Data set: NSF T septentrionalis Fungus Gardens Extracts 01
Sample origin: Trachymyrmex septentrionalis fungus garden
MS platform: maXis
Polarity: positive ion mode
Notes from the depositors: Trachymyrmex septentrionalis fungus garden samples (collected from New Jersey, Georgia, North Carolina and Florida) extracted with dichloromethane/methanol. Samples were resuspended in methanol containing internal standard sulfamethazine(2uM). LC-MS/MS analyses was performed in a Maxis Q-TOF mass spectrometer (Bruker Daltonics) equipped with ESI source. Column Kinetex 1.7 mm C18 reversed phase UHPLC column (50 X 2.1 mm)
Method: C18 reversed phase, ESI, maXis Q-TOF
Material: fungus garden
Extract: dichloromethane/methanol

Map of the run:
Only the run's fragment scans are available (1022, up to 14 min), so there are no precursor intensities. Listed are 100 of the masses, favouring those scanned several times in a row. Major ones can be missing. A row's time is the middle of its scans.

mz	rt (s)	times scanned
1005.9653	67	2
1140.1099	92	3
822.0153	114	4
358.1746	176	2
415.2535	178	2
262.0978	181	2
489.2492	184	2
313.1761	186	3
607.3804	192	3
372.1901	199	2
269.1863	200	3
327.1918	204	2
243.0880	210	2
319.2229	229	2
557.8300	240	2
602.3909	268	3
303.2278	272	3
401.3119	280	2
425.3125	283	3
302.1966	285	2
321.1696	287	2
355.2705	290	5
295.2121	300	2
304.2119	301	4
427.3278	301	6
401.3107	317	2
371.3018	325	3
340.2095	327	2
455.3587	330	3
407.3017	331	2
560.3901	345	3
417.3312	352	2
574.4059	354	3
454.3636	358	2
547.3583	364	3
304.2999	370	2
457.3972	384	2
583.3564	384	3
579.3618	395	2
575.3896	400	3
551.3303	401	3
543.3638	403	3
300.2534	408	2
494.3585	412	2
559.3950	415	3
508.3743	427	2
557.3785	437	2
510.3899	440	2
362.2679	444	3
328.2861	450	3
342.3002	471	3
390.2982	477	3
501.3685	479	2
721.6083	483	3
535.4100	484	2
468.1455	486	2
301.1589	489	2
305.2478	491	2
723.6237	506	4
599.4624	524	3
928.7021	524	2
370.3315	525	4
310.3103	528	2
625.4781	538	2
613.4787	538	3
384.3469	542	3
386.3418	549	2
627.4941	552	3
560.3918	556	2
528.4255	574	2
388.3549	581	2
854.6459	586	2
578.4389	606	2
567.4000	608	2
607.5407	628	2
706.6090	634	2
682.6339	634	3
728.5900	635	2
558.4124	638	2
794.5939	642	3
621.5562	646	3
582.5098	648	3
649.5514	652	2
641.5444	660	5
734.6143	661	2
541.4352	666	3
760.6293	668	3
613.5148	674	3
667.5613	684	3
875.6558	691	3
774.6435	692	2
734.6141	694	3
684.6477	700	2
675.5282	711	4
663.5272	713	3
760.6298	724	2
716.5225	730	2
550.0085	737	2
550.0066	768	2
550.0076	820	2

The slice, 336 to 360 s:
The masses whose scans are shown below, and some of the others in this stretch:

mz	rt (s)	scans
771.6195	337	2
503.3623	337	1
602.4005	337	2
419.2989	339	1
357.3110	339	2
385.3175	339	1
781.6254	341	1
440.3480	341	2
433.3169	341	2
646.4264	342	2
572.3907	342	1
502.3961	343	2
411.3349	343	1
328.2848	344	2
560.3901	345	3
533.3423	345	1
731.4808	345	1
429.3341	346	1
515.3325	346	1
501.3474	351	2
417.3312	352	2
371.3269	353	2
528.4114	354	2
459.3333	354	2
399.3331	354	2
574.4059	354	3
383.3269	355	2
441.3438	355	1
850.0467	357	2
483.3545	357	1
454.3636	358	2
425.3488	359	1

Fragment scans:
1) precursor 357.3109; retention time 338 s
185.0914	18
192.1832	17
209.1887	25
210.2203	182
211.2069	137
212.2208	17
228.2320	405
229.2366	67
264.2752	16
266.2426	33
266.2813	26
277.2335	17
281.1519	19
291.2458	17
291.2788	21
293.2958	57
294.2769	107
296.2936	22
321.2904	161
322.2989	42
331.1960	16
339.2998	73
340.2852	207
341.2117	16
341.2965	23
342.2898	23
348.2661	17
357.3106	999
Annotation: The ion is C20H41N2O3+. Estimated probability 1.00.
Annotated peaks:
- 228.2320 = C14H30NO+ (loss of C6H11NO2)
- 291.2788 = C19H35N2+
- 293.2958 = C19H37N2+ (loss of CH2O2 + H2O)
- 296.2936 = C19H38NO+ (loss of CH3NO2)
- 321.2904 = C20H37N2O+ (loss of 2 H2O)
- 339.2998 = C20H39N2O2+ (loss of H2O)
- 340.2852 = C20H38NO3+ (loss of NH3)
- 357.3106 = C20H41N2O3+ (precursor)

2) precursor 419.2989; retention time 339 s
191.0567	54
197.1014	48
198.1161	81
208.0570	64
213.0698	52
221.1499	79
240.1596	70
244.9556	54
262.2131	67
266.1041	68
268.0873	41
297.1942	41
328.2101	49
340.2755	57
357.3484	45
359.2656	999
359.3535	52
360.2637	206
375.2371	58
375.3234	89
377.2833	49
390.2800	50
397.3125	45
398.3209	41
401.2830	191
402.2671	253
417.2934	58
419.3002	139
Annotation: The ion is C21H40N4NaO3+. Estimated probability 0.94.
Annotated peaks:
- 197.1014 = C6H14N4NaO2+
- 240.1596 = C13H22NO3+ (loss of C8H18N3Na)
- 359.2656 = C20H36N2NaO2+ (loss of CH4N2O)
- 360.2637 = C21H34N3O2+
- 375.2371 = C18H32N4NaO3+ (loss of C3H8)

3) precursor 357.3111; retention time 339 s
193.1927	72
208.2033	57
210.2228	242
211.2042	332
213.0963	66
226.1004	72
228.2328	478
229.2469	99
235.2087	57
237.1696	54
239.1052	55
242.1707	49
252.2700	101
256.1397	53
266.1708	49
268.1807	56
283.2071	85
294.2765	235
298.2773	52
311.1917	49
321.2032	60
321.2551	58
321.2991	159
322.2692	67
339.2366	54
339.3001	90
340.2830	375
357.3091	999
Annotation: The ion is C20H41N2O3+.

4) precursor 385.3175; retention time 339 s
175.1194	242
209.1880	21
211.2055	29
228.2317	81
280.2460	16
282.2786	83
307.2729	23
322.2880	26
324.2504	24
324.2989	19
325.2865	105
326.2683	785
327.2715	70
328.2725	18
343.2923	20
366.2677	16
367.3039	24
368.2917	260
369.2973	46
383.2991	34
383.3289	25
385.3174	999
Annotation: The ion is C20H41N4O3+. Estimated probability 1.00.
Annotated peaks:
- 175.1194 = C6H15N4O2+
- 228.2317 = C14H30NO+ (loss of C6H11N3O2)
- 282.2786 = C18H36NO+ (loss of C2H5N3O2)
- 326.2683 = C19H36NO3+ (loss of CH5N3)
- 368.2917 = C20H38N3O3+ (loss of NH3)
- 385.3174 = C20H41N4O3+ (precursor)

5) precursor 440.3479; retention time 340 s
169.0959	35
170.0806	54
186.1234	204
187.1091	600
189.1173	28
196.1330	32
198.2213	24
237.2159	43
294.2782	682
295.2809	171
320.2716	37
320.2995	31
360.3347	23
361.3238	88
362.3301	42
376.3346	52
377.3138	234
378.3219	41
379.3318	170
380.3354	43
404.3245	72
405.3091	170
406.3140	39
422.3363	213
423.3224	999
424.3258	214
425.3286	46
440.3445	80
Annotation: C24H46N3O4+; most likely C24H45N3O4 as [M+H]+. No structure assigned. Estimated probability 0.93.
Annotated peaks:
- 170.0806 = C8H12NO3+
- 186.1234 = C8H16N3O2+
- 294.2782 = C19H36NO+ (loss of C5H10N2O3)
- 379.3318 = C23H43N2O2+ (loss of CH3NO2)
- 405.3091 = C24H41N2O3+ (loss of H2O + NH3)
- 422.3363 = C24H44N3O3+ (loss of H2O)
- 423.3224 = C24H43N2O4+ (loss of NH3)
- 440.3445 = C24H46N3O4+ (precursor)

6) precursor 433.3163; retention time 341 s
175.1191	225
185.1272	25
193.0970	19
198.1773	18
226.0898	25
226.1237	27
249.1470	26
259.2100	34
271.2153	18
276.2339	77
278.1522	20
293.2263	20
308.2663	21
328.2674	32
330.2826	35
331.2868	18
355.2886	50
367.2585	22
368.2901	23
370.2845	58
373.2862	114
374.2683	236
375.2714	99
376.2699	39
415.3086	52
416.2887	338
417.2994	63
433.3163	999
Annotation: C24H41N4O3+; most likely C24H40N4O3 as [M+H]+. No structure assigned. Estimated probability 0.81.
Annotated peaks:
- 175.1191 = C6H15N4O2+
- 193.0970 = C10H13N2O2+
- 271.2153 = C18H27N2+ (loss of C6H14N2O3)
- 293.2263 = C22H29+
- 368.2901 = C20H38N3O3+ (loss of C4H3N)
- 370.2845 = C23H36N3O+ (loss of CH5NO2)
- 373.2862 = C23H37N2O2+ (loss of CH4N2O)
- 374.2683 = C23H36NO3+ (loss of CH5N3)
- 416.2887 = C24H38N3O3+ (loss of NH3)
- 417.2994 = C24H39N3O3+•
- 433.3163 = C24H41N4O3+ (precursor)

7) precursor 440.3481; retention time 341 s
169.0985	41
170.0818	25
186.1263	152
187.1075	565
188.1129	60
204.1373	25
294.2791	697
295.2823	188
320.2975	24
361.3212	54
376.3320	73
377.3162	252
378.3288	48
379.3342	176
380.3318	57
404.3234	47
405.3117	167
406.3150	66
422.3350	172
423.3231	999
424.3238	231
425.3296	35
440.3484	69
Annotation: C24H46N3O4+; most likely C24H45N3O4 as [M+H]+. No structure assigned. Estimated probability 0.93.
Annotated peaks:
- 187.1075 = C8H15N2O3+
- 294.2791 = C19H36NO+ (loss of C5H10N2O3)
- 361.3212 = C23H41N2O+ (loss of CH5NO3)
- 376.3320 = C23H42N3O+ (loss of CH2O2 + H2O)
- 377.3162 = C23H41N2O2+ (loss of CH5NO2)
- 405.3117 = C24H41N2O3+ (loss of H2O + NH3)
- 423.3231 = C24H43N2O4+ (loss of NH3)
- 440.3484 = C24H46N3O4+ (precursor)

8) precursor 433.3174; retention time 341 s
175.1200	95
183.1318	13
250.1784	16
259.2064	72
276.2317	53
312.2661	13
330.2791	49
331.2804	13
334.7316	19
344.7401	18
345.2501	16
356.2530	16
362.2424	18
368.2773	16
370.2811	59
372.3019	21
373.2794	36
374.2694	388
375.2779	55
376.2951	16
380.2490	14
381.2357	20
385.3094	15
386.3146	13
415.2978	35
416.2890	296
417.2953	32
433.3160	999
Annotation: C24H41N4O3+; most likely C24H40N4O3 as [M+H]+. No structure assigned. Estimated probability 0.80.
Annotated peaks:
- 259.2064 = C18H27O+ (loss of C6H14N4O2)
- 276.2317 = C18H30NO+ (loss of C6H11N3O2)
- 330.2791 = C22H36NO+ (loss of C2H5N3O2)
- 362.2424 = C20H32N3O3+ (loss of C4H9N)
- 372.3019 = C23H38N3O+ (loss of CH3NO2)
- 374.2694 = C23H36NO3+ (loss of CH5N3)
- 375.2779 = C23H37NO3+•
- 376.2951 = C22H38N3O2+ (loss of C2H3NO)
- 416.2890 = C24H38N3O3+ (loss of NH3)
- 433.3160 = C24H41N4O3+ (precursor)

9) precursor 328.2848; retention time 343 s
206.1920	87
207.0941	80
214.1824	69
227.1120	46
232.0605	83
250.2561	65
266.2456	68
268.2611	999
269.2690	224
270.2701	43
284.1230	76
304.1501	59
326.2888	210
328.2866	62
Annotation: The ion is C19H38NO3+. This scan alone may not settle the call.

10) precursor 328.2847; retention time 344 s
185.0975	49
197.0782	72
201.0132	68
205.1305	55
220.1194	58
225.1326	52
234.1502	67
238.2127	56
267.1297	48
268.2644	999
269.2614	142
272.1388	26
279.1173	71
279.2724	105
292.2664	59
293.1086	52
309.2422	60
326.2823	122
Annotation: Ion formula probably C19H38NO3+. Estimated probability 0.78.
Annotated peaks:
- 268.2644 = C17H34NO+ (loss of C2H4O2)

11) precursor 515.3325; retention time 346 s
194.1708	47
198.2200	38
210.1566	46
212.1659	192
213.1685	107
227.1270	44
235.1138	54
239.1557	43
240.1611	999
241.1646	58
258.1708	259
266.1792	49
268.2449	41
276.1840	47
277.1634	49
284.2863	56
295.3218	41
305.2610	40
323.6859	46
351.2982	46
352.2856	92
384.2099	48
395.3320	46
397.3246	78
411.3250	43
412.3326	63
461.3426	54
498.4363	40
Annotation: Ion formula probably C26H47N2O8+. Estimated probability 0.67.
Annotated peaks:
- 227.1270 = C12H19O4+
- 240.1611 = C16H20N2+•
- 258.1708 = C13H24NO4+
- 277.1634 = C13H25O6+
- 352.2856 = C21H38NO3+ (loss of C5H9NO5)

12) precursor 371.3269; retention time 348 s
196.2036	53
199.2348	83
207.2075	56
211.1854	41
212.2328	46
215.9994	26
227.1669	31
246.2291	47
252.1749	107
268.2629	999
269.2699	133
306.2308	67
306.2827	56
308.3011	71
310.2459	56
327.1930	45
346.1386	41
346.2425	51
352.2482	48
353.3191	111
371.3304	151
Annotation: Ion formula probably C21H43N2O3+. Estimated probability 0.85.
Annotated peaks:
- 268.2629 = C17H34NO+ (loss of C4H9NO2)
- 371.3304 = C21H43N2O3+ (precursor)

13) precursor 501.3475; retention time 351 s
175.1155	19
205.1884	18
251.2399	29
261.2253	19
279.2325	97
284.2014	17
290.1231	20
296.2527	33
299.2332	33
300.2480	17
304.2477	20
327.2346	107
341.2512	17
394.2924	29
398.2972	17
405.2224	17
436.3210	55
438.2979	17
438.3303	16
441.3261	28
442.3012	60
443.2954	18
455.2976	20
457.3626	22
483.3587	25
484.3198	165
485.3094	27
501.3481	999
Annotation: Neutral losses: NH3 to 484.3198, C2H4O2 to 441.3261. Candidate ion formulas, none certain: C25H49N4O4S+ 0.10. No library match.

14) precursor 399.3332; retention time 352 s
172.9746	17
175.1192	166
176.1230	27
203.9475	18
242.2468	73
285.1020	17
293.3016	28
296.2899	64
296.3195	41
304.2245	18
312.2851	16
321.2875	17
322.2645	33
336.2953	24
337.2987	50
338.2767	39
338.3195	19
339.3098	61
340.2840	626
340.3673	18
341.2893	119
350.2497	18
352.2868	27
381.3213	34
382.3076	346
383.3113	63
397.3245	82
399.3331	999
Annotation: C21H43N4O3+; most likely C21H42N4O3 as [M+H]+. No structure assigned. Estimated probability 0.88.
Annotated peaks:
- 175.1192 = C6H15N4O2+
- 242.2468 = C15H32NO+ (loss of C6H11N3O2)
- 340.2840 = C20H38NO3+ (loss of CH5N3)
- 381.3213 = C21H41N4O2+ (loss of H2O)
- 382.3076 = C21H40N3O3+ (loss of NH3)
- 399.3331 = C21H43N4O3+ (precursor)

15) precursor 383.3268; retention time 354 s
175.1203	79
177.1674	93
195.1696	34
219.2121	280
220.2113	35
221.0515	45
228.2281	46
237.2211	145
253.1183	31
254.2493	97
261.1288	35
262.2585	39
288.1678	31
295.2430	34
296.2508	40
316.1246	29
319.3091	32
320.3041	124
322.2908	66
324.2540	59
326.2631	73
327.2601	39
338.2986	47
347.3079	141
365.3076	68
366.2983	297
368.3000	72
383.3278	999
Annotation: Ion formula probably C22H43N2O3+.

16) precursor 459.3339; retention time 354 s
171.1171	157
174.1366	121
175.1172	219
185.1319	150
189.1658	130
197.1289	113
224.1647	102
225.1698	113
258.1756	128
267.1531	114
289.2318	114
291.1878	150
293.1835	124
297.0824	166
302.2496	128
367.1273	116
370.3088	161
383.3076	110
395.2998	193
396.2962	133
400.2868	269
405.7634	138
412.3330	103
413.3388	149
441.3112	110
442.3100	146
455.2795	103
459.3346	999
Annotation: Ion formula probably C26H43N4O3+. This scan alone may not settle the call.

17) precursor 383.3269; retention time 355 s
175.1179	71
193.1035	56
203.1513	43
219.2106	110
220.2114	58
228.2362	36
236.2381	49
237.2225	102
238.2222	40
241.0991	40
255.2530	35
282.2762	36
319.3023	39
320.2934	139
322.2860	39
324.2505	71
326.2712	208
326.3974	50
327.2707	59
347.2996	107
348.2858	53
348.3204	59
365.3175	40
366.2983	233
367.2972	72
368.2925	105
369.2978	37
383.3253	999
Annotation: Ion formula probably C22H43N2O3+.

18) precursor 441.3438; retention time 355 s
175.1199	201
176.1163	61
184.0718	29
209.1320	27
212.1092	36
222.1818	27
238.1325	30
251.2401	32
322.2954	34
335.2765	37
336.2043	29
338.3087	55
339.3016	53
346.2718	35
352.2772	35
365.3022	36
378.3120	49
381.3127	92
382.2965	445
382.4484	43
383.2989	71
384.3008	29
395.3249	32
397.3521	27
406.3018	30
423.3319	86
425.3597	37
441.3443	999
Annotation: Neutral losses: H2O to 423.3319. Candidate ion formulas, none certain: C23H45N4O4+ 0.68. The first would be C23H44N4O4 as [M+H]+. Assuming C23H45N4O4+: fragment formulas: 423.3319 C23H43N4O3+, 397.3521 C22H45N4O2+, 382.2965 C22H40NO4+, 378.3120 C22H40N3O2+, 339.3016 C20H39N2O2+, 238.1325 C15H16N3+, 222.1818 C9H24N3O3+, 209.1320 C16H17+, 184.0718 C7H10N3O3+. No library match.

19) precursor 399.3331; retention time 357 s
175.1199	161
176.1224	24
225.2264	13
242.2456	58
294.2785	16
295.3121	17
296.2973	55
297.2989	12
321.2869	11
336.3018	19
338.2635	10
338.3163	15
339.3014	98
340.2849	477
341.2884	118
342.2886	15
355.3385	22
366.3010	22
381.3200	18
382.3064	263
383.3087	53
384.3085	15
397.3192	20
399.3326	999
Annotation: The ion is C21H43N4O3+. Estimated probability 1.00.
Annotated peaks:
- 336.3018 = C20H38N3O+ (loss of CH5NO2)
- 339.3014 = C20H39N2O2+ (loss of CH4N2O)
- 340.2849 = C20H38NO3+ (loss of CH5N3)
- 382.3064 = C21H40N3O3+ (loss of NH3)
- 399.3326 = C21H43N4O3+ (precursor)

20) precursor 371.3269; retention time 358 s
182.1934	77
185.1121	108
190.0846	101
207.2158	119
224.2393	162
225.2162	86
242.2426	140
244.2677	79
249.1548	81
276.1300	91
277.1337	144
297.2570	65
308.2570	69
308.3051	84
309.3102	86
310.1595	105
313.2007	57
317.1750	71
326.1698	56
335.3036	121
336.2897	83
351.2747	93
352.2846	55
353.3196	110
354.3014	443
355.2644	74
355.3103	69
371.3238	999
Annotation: Neutral losses: NH3 to 354.3014, H2O + NH3 to 336.2897. No confident formula. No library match.

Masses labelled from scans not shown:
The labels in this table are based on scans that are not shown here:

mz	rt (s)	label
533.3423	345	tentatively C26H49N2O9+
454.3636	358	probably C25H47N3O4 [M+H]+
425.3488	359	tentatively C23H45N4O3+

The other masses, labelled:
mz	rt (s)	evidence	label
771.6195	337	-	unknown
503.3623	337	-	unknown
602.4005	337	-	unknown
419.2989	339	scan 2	C21H40N4NaO3+
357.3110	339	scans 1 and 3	C20H41N2O3+
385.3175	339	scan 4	C20H41N4O3+
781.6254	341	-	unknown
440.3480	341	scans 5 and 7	probably C24H45N3O4 [M+H]+
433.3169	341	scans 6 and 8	probably C24H40N4O3 [M+H]+
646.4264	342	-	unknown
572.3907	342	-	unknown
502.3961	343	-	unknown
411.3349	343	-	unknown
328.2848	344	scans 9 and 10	probably C19H38NO3+
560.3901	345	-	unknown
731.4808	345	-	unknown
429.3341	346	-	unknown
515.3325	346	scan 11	tentatively C26H47N2O8+
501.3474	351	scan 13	unknown
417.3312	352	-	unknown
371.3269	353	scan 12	tentatively C21H43N2O3+
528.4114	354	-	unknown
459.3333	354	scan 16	tentatively C26H43N4O3+
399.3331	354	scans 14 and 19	probably C21H42N4O3 [M+H]+
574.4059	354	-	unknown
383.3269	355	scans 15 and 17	tentatively C22H43N2O3+
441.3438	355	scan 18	unknown
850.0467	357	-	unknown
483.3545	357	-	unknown